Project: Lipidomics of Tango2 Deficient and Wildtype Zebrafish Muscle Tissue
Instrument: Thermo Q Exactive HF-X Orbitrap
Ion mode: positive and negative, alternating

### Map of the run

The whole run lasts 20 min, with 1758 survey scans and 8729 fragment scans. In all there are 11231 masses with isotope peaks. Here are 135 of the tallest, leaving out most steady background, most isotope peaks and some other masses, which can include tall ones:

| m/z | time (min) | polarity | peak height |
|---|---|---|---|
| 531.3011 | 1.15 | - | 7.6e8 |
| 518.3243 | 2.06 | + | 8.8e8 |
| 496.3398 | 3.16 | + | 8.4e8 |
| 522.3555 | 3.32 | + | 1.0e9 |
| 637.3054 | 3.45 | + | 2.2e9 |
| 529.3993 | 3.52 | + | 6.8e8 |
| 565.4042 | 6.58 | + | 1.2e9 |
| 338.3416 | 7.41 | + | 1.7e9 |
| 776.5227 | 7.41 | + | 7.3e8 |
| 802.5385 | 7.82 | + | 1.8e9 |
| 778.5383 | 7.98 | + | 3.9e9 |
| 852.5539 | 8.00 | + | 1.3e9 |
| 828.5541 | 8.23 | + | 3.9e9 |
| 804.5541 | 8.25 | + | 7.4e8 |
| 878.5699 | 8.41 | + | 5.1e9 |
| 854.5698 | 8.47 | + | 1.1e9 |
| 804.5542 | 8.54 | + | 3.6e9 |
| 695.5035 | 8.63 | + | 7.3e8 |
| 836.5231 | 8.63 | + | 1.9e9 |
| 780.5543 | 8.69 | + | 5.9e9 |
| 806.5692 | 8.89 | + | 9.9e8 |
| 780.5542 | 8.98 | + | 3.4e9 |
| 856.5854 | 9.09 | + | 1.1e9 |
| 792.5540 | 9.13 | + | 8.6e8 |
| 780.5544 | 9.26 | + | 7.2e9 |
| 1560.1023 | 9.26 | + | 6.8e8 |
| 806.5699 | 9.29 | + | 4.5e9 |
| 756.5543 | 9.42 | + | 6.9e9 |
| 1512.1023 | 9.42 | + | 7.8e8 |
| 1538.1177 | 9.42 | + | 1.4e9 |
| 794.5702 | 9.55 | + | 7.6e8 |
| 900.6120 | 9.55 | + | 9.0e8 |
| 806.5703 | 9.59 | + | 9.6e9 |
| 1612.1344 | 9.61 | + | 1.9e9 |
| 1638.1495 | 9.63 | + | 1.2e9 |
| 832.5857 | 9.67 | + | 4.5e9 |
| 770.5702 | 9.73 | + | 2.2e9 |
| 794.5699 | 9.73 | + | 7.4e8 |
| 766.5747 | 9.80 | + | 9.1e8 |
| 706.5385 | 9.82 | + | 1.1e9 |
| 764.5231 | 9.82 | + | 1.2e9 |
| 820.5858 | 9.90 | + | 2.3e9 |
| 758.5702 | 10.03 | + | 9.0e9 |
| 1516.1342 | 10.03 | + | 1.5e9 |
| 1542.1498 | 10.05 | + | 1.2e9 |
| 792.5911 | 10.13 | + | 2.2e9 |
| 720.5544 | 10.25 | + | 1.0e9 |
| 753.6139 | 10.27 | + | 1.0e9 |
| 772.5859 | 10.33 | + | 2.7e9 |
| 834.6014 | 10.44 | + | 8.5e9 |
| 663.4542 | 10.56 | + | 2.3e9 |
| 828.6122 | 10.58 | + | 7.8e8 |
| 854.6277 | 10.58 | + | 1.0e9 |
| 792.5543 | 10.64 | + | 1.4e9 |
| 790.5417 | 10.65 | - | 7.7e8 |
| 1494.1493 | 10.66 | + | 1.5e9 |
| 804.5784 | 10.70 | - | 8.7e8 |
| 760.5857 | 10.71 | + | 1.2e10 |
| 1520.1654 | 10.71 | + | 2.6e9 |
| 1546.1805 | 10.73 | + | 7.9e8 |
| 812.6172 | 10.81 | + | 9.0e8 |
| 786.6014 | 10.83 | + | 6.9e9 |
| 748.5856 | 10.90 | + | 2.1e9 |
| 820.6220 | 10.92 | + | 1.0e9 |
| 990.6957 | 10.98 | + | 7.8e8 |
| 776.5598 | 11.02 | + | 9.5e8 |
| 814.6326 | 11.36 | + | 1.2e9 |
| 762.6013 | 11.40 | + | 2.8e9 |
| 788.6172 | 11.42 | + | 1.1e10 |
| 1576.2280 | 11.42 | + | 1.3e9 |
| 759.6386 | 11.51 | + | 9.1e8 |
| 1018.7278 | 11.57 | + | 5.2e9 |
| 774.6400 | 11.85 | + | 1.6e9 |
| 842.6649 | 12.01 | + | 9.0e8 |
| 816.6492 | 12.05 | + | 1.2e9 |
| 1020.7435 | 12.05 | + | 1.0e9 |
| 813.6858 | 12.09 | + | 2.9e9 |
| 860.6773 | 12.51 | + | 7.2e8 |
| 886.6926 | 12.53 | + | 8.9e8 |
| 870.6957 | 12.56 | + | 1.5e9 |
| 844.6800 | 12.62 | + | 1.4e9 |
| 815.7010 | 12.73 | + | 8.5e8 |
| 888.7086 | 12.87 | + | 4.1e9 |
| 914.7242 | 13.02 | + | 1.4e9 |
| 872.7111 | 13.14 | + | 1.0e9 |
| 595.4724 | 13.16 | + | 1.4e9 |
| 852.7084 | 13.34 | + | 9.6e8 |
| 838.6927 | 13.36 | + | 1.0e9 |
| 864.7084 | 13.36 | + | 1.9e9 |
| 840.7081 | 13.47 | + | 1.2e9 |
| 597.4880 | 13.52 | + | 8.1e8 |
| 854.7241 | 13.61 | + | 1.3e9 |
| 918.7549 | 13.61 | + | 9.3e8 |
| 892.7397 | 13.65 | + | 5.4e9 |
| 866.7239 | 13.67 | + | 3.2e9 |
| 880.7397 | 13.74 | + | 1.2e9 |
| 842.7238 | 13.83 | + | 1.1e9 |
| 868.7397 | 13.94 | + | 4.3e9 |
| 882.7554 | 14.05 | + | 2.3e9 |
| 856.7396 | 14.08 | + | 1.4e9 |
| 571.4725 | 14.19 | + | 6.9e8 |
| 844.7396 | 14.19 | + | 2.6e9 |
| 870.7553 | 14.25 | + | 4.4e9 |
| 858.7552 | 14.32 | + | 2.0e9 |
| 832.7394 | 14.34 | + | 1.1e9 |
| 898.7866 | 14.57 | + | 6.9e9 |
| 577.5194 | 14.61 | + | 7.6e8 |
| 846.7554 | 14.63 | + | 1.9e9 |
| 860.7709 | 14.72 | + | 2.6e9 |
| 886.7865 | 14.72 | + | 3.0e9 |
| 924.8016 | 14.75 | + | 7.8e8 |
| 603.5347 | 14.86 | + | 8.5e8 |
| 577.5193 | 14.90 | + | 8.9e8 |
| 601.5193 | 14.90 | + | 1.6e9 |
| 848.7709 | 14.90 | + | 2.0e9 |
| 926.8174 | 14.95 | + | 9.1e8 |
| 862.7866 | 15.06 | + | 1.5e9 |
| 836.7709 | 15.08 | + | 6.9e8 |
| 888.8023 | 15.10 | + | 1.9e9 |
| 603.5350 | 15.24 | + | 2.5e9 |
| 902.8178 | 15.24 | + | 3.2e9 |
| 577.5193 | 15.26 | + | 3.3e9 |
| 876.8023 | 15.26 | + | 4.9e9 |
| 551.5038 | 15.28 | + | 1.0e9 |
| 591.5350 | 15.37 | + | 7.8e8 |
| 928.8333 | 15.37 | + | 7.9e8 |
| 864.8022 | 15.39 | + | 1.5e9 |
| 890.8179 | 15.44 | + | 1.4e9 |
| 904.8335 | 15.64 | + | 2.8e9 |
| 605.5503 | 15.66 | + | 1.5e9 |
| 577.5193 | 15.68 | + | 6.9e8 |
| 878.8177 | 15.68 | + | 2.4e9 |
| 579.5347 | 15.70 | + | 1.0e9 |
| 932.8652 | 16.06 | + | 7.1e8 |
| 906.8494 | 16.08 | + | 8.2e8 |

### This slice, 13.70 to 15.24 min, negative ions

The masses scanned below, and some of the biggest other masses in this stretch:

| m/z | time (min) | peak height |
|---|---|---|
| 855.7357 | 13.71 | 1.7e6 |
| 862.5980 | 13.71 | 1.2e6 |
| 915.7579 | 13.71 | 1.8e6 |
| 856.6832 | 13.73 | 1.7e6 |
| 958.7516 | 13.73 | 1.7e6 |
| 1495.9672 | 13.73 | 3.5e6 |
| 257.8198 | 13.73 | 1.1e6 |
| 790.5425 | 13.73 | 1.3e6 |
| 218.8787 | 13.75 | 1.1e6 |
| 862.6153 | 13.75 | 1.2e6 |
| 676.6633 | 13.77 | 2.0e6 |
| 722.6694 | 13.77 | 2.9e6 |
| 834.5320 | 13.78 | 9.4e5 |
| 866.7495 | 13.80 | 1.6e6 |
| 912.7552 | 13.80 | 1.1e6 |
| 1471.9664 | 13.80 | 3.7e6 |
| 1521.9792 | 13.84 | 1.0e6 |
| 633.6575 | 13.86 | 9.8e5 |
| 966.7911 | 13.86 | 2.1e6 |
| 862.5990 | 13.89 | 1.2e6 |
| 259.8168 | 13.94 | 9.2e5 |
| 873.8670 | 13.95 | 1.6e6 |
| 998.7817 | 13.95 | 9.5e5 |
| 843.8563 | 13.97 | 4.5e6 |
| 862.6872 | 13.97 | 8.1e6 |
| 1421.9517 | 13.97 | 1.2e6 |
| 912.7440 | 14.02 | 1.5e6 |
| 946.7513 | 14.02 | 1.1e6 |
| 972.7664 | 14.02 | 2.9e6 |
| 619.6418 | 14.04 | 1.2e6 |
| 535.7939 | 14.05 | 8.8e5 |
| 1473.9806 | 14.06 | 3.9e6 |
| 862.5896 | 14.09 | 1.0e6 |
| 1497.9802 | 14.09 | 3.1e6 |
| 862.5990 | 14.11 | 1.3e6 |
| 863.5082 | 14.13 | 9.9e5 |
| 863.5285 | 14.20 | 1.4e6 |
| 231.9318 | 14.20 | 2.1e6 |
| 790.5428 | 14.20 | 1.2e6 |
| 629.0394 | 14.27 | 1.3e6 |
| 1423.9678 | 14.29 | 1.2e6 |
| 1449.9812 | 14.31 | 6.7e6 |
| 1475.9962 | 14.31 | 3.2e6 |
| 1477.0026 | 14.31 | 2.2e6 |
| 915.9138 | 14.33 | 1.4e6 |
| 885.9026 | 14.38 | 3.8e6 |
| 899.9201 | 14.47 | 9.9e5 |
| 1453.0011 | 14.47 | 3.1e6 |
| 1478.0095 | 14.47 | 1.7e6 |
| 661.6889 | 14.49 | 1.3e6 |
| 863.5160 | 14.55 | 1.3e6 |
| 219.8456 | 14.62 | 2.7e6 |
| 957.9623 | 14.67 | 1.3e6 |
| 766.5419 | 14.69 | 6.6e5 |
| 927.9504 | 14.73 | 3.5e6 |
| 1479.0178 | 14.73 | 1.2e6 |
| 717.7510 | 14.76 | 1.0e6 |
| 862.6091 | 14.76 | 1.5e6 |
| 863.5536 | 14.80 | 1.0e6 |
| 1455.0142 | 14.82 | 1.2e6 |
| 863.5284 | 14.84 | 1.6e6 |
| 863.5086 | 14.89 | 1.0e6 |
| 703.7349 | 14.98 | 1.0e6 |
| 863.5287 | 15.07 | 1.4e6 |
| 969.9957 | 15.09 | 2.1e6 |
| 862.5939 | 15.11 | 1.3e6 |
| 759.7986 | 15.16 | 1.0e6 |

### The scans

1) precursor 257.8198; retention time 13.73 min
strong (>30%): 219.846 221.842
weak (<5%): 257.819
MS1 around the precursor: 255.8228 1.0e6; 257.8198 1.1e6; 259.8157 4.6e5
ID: Likely inorganic or metal-containing ion.

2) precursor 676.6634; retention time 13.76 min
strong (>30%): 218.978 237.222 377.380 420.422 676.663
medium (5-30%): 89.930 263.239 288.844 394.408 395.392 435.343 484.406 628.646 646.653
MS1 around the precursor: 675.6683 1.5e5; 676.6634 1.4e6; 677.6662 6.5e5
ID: A weak lead: Cer 44:1;O2, C44H87NO3, [M-H]-.
Fragment ions: m/z 676.663 precursor; m/z 646.653 C43H84NO2- (loss of CH2O); m/z 420.422 C28H54NO-; m/z 395.392 C26H51O2-; m/z 394.408 C26H52NO-; m/z 377.380 C26H49O-; m/z 263.239 C18H31O-

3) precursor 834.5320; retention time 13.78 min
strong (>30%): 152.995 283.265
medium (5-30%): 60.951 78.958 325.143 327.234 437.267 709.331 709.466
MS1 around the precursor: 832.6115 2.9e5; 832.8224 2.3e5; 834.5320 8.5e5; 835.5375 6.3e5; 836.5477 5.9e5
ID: Likely formula C46H78NO10P ([M-H]-, ion C46H77NO10P-).

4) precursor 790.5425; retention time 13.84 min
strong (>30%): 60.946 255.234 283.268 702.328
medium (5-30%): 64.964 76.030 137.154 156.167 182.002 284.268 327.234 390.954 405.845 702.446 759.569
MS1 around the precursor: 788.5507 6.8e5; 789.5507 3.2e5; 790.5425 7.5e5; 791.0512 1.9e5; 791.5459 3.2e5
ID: Best ion formula, uncertain: C45H77NO8P-. A better scan would help confirm this. Much of the strong signal is not assigned to this ion.

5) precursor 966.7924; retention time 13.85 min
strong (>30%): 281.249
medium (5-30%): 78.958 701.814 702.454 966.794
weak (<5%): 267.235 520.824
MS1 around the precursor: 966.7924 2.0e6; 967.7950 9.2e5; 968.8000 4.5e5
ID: Likely formula C57H110NO8P ([M-H]-, ion C57H109NO8P-).
Candidates for C57H110NO8P [M-H]-, with the chance of each: CCCCCCCCC=CCCCCCCCC(=O)OC(COC=CCCCCCCCCCCCCCC)COP(=O)(O)OCCNC(=O)CCCCCCCCCCCCCCCCC, p=0.15; CCCCCCC=CCCCCCCCCCC(=O)OC(COC=CCCCCCCCCCCCCCCCC)COP(=O)(O)OCCNC(=O)CCCCCCCCCCCCCCC, p=0.07; CCCCCCCCC=CCCCCCCCC(=O)OC(COC=CCCCCCCCCCCCCCCCCCC)COP(=O)(O)OCCNC(=O)CCCCCCCCCCCCC, p=0.03; something else, p=0.75
Fragment ions: m/z 966.794 precursor; m/z 281.249 C18H33O2-

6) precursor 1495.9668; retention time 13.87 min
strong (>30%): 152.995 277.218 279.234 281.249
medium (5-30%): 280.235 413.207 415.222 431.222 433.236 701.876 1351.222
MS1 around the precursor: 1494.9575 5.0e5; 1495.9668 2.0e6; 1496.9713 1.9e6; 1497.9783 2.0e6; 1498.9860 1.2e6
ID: Best ion formula, uncertain: C85H141O17P2-.
Fragment ions: m/z 433.236 C21H38O7P-; m/z 431.222 C21H36O7P-; m/z 281.249 C18H33O2-; m/z 279.234 C18H31O2-; m/z 277.218 C18H29O2-

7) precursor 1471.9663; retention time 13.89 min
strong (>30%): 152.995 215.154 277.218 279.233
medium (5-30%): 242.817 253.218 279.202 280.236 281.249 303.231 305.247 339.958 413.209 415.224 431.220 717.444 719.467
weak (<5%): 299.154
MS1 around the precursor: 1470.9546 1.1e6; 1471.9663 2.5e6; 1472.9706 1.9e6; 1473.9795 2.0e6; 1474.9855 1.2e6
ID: Best ion formula, uncertain: C83H141O17P2-.

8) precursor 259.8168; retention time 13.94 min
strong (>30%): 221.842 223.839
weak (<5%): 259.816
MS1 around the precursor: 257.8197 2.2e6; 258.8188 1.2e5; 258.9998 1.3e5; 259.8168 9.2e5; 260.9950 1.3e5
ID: Likely inorganic or metal-containing ion.

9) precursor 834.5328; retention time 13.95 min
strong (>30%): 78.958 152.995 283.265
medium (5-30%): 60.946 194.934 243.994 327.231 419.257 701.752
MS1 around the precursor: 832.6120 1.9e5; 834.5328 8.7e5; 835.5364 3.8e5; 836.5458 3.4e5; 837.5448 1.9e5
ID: Likely formula C46H78NO10P ([M-H]-, ion C46H77NO10P-).

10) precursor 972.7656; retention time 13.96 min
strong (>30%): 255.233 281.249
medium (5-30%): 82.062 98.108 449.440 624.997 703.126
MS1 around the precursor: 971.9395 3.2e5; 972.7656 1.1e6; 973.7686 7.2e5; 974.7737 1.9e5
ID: A weak lead: PE 48:1, C53H104NO8P, [M+CH3COO]-. This ion alone may not settle the call.
Fragment ions: m/z 449.440 C30H57O2-; m/z 281.249 C18H33O2-; m/z 255.233 C16H31O2-

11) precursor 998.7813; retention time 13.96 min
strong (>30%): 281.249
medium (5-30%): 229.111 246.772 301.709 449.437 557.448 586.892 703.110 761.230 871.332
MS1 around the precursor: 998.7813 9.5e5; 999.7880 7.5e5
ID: Best ion formula, uncertain: C57H109NO10P-.
Fragment ions: m/z 557.448 C35H59NO4-•; m/z 449.437 C30H57O2-; m/z 281.249 C18H33O2-; m/z 229.111 C14H15NO2-•

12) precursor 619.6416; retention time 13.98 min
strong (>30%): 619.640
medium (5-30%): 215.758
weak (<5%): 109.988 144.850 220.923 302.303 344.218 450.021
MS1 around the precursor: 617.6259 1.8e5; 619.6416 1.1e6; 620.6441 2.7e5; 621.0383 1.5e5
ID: Likely inorganic or metal-containing ion.

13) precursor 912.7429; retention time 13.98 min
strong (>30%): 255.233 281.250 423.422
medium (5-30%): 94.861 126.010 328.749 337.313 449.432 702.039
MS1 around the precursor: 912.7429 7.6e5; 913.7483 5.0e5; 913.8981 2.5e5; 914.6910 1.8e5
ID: Comes out with scan 10, and the two masses fit one molecule, C53H104NO8P, as [M+CH3COO]- there and [M-H]- here. The ion is then C53H103NO8P-.
Fragment ions: m/z 423.422 C28H55O2-; m/z 337.313 C22H41O2-; m/z 281.250 C18H33O2-; m/z 255.233 C16H31O2-

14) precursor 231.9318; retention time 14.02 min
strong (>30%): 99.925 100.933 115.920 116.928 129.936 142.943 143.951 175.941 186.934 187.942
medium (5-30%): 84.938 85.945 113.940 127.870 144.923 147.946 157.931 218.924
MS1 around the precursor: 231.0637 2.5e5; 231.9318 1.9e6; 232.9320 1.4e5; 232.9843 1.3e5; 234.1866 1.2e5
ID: Likely inorganic or metal-containing ion.

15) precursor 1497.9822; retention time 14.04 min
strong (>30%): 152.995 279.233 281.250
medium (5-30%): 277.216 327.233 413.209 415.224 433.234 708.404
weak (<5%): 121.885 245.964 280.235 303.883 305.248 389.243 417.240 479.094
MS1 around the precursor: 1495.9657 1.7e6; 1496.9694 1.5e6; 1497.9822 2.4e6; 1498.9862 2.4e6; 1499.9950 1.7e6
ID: Best ion formula, uncertain: C83H144NaO17P2-. This ion alone may not settle the call.
Fragment ions: m/z 433.234 C19H39NaO7P-; m/z 417.240 C19H39NaO6P-; m/z 415.224 C19H37NaO6P-; m/z 413.209 C19H35NaO6P-; m/z 305.248 C18H34NaO2-; m/z 281.250 C18H33O2-; m/z 279.233 C18H31O2-; m/z 277.216 C16H30NaO2-

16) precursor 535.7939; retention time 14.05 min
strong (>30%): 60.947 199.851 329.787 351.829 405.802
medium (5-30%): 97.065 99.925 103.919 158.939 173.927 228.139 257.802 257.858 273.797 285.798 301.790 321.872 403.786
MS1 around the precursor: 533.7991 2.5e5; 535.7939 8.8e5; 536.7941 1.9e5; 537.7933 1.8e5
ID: Likely inorganic or metal-containing ion.

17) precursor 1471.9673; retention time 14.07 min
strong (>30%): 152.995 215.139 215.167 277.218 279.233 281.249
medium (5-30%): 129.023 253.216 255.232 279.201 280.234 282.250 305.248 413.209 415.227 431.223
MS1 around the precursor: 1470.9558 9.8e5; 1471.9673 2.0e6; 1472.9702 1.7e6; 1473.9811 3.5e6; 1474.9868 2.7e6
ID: Best ion formula, uncertain: C83H141O17P2-.

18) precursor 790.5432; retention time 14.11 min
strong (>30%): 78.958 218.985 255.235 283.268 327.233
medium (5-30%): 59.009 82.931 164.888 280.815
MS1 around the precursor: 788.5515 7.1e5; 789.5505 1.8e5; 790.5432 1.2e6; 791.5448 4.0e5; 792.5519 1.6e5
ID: Best ion formula, uncertain: C45H77NO8P-. A better scan would help confirm this.

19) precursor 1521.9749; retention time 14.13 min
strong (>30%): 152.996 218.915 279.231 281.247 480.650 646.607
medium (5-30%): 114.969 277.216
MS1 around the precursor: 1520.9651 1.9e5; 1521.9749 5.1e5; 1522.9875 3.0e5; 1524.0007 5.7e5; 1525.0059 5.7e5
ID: Best ion formula, uncertain: C85H144NaO17P2-. This ion alone may not settle the call.
Fragment ions: m/z 281.247 C16H34NaO2-; m/z 279.231 C16H32NaO2-; m/z 277.216 C16H30NaO2-

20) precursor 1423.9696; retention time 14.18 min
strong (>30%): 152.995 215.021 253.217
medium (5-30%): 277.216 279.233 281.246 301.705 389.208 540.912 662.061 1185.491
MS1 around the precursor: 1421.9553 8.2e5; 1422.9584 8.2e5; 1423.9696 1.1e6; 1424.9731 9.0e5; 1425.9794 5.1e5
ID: Best ion formula, uncertain: C79H141O17P2-. A better scan would help confirm this.

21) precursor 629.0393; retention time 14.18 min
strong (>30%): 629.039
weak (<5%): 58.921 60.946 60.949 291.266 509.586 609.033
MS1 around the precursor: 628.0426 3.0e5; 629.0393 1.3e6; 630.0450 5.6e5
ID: Likely inorganic or metal-containing ion.

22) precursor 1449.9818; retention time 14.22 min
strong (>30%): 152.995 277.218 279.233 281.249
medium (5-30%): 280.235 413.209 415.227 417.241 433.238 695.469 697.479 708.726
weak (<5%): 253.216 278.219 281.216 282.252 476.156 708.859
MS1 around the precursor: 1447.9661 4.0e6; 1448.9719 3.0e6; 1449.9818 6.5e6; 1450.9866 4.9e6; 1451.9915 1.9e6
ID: Likely formula C81H144O17P2 ([M-H]-, ion C81H143O17P2-).
Fragment ions: m/z 433.238 C21H38O7P-; m/z 415.227 C21H36O6P-; m/z 281.249 C18H33O2-; m/z 279.233 C18H31O2-; m/z 277.218 C18H29O2-

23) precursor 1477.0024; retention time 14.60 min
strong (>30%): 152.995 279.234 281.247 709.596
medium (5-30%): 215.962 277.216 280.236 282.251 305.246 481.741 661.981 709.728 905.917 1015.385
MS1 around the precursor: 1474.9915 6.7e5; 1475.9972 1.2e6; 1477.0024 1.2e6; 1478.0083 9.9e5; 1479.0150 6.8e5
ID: Best ion formula, uncertain: C83H145O17P2-. The selected precursor is its M+1 isotope peak.

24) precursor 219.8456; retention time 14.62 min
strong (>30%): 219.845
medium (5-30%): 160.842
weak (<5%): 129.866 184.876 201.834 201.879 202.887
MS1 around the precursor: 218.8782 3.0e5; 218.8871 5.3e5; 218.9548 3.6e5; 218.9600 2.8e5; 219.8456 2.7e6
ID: Likely inorganic or metal-containing ion.

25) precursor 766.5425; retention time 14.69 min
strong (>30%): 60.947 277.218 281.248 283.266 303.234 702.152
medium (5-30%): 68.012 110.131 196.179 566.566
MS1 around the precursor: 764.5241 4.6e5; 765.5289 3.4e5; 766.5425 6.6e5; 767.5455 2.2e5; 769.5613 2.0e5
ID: The ion is C43H77NO8P-. A better scan would help confirm this.

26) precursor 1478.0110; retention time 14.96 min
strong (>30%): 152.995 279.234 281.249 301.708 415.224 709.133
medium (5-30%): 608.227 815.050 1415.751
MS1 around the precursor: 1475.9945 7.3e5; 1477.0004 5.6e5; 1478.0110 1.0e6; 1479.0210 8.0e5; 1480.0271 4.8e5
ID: Best ion formula, uncertain: C83H145O17P2-. The selected precursor is its M+2 isotope peak.

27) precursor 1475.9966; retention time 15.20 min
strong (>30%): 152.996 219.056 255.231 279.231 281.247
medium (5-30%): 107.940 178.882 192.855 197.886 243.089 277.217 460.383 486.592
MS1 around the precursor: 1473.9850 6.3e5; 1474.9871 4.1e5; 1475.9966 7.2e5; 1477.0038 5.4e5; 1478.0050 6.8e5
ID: Best ion formula, uncertain: C83H145O17P2-.

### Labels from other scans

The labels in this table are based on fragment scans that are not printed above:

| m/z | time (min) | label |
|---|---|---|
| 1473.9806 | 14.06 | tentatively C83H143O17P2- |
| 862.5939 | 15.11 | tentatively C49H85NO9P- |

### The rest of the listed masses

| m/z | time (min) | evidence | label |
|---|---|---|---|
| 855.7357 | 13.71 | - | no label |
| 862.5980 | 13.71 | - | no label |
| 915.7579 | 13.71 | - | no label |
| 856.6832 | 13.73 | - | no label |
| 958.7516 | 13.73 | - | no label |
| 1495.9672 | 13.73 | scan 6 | tentatively C85H141O17P2- |
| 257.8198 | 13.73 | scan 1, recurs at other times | probably an inorganic or metal-containing ion (perhaps background, or a peak's tail) |
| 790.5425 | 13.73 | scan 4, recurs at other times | tentatively C45H77NO8P- (the spectrum may be mixed) (perhaps background, or a peak's tail) |
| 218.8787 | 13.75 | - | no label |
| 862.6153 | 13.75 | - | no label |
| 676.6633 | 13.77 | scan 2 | tentatively Cer 44:1;O2, C44H87NO3 [M-H]- |
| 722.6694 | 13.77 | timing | probably [M+HCOO]- of the molecule that gives 676.6633 (tentatively Cer 44:1;O2) |
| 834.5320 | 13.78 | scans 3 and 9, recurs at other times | probably C46H78NO10P [M-H]- (perhaps background, or a peak's tail) |
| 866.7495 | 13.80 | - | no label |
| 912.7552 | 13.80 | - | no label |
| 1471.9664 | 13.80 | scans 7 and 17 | tentatively C83H141O17P2- |
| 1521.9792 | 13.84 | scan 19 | tentatively C85H144NaO17P2- |
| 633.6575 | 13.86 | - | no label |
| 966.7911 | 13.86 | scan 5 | probably C57H110NO8P [M-H]- |
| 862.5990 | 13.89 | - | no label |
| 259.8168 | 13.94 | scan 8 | probably an inorganic or metal-containing ion |
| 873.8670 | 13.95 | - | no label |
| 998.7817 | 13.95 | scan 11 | tentatively C57H109NO10P- |
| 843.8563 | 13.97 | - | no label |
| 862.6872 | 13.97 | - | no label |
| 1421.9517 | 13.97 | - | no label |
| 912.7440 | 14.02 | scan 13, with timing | probably [M-H]- of the molecule that gives 972.7664 (tentatively PE 48:1) |
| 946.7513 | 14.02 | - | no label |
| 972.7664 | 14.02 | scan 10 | tentatively PE 48:1, C53H104NO8P [M+CH3COO]- |
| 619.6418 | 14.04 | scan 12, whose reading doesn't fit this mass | no label |
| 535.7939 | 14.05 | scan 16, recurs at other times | probably an inorganic or metal-containing ion (perhaps background, or a peak's tail) |
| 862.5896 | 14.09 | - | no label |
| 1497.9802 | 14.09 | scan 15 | tentatively C83H144NaO17P2- |
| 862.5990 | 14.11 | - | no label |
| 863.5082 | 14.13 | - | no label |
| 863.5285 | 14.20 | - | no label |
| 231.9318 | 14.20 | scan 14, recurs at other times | probably an inorganic or metal-containing ion (perhaps background, or a peak's tail) |
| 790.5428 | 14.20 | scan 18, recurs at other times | tentatively C45H77NO8P- (perhaps background, or a peak's tail) |
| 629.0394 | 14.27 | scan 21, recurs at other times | probably an inorganic or metal-containing ion (perhaps background, or a peak's tail) |
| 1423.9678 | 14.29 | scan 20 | tentatively C79H141O17P2- |
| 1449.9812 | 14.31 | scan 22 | probably C81H144O17P2 [M-H]- |
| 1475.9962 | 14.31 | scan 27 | tentatively C83H145O17P2- |
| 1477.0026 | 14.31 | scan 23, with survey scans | probably an isotope peak of 1475.9962 |
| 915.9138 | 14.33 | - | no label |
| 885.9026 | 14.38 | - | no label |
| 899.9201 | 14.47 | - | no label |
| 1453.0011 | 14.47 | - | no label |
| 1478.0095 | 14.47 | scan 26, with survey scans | probably an isotope peak of 1475.9962 |
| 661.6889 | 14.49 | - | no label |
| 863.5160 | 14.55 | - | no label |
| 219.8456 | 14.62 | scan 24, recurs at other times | probably an inorganic or metal-containing ion (perhaps background, or a peak's tail) |
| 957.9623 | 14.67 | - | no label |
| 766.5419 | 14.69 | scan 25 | probably C43H77NO8P- |
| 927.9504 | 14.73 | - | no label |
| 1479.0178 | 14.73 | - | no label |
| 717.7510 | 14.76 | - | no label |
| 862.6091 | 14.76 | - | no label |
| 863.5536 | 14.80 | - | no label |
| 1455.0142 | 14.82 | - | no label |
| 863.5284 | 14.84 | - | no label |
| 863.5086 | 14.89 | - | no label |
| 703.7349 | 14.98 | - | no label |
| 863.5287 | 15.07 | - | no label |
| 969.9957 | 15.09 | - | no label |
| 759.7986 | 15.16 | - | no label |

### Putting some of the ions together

- At 13.77 min, 2 masses probably come from one molecule, tentatively Cer 44:1;O2 (C44H87NO3): 676.6633 [M-H]- and 722.6694 [M+HCOO]-.
- At 14.02 min, 2 masses probably come from one molecule, tentatively PE 48:1 (C53H104NO8P): 972.7664 [M+CH3COO]- and 912.7440 [M-H]-.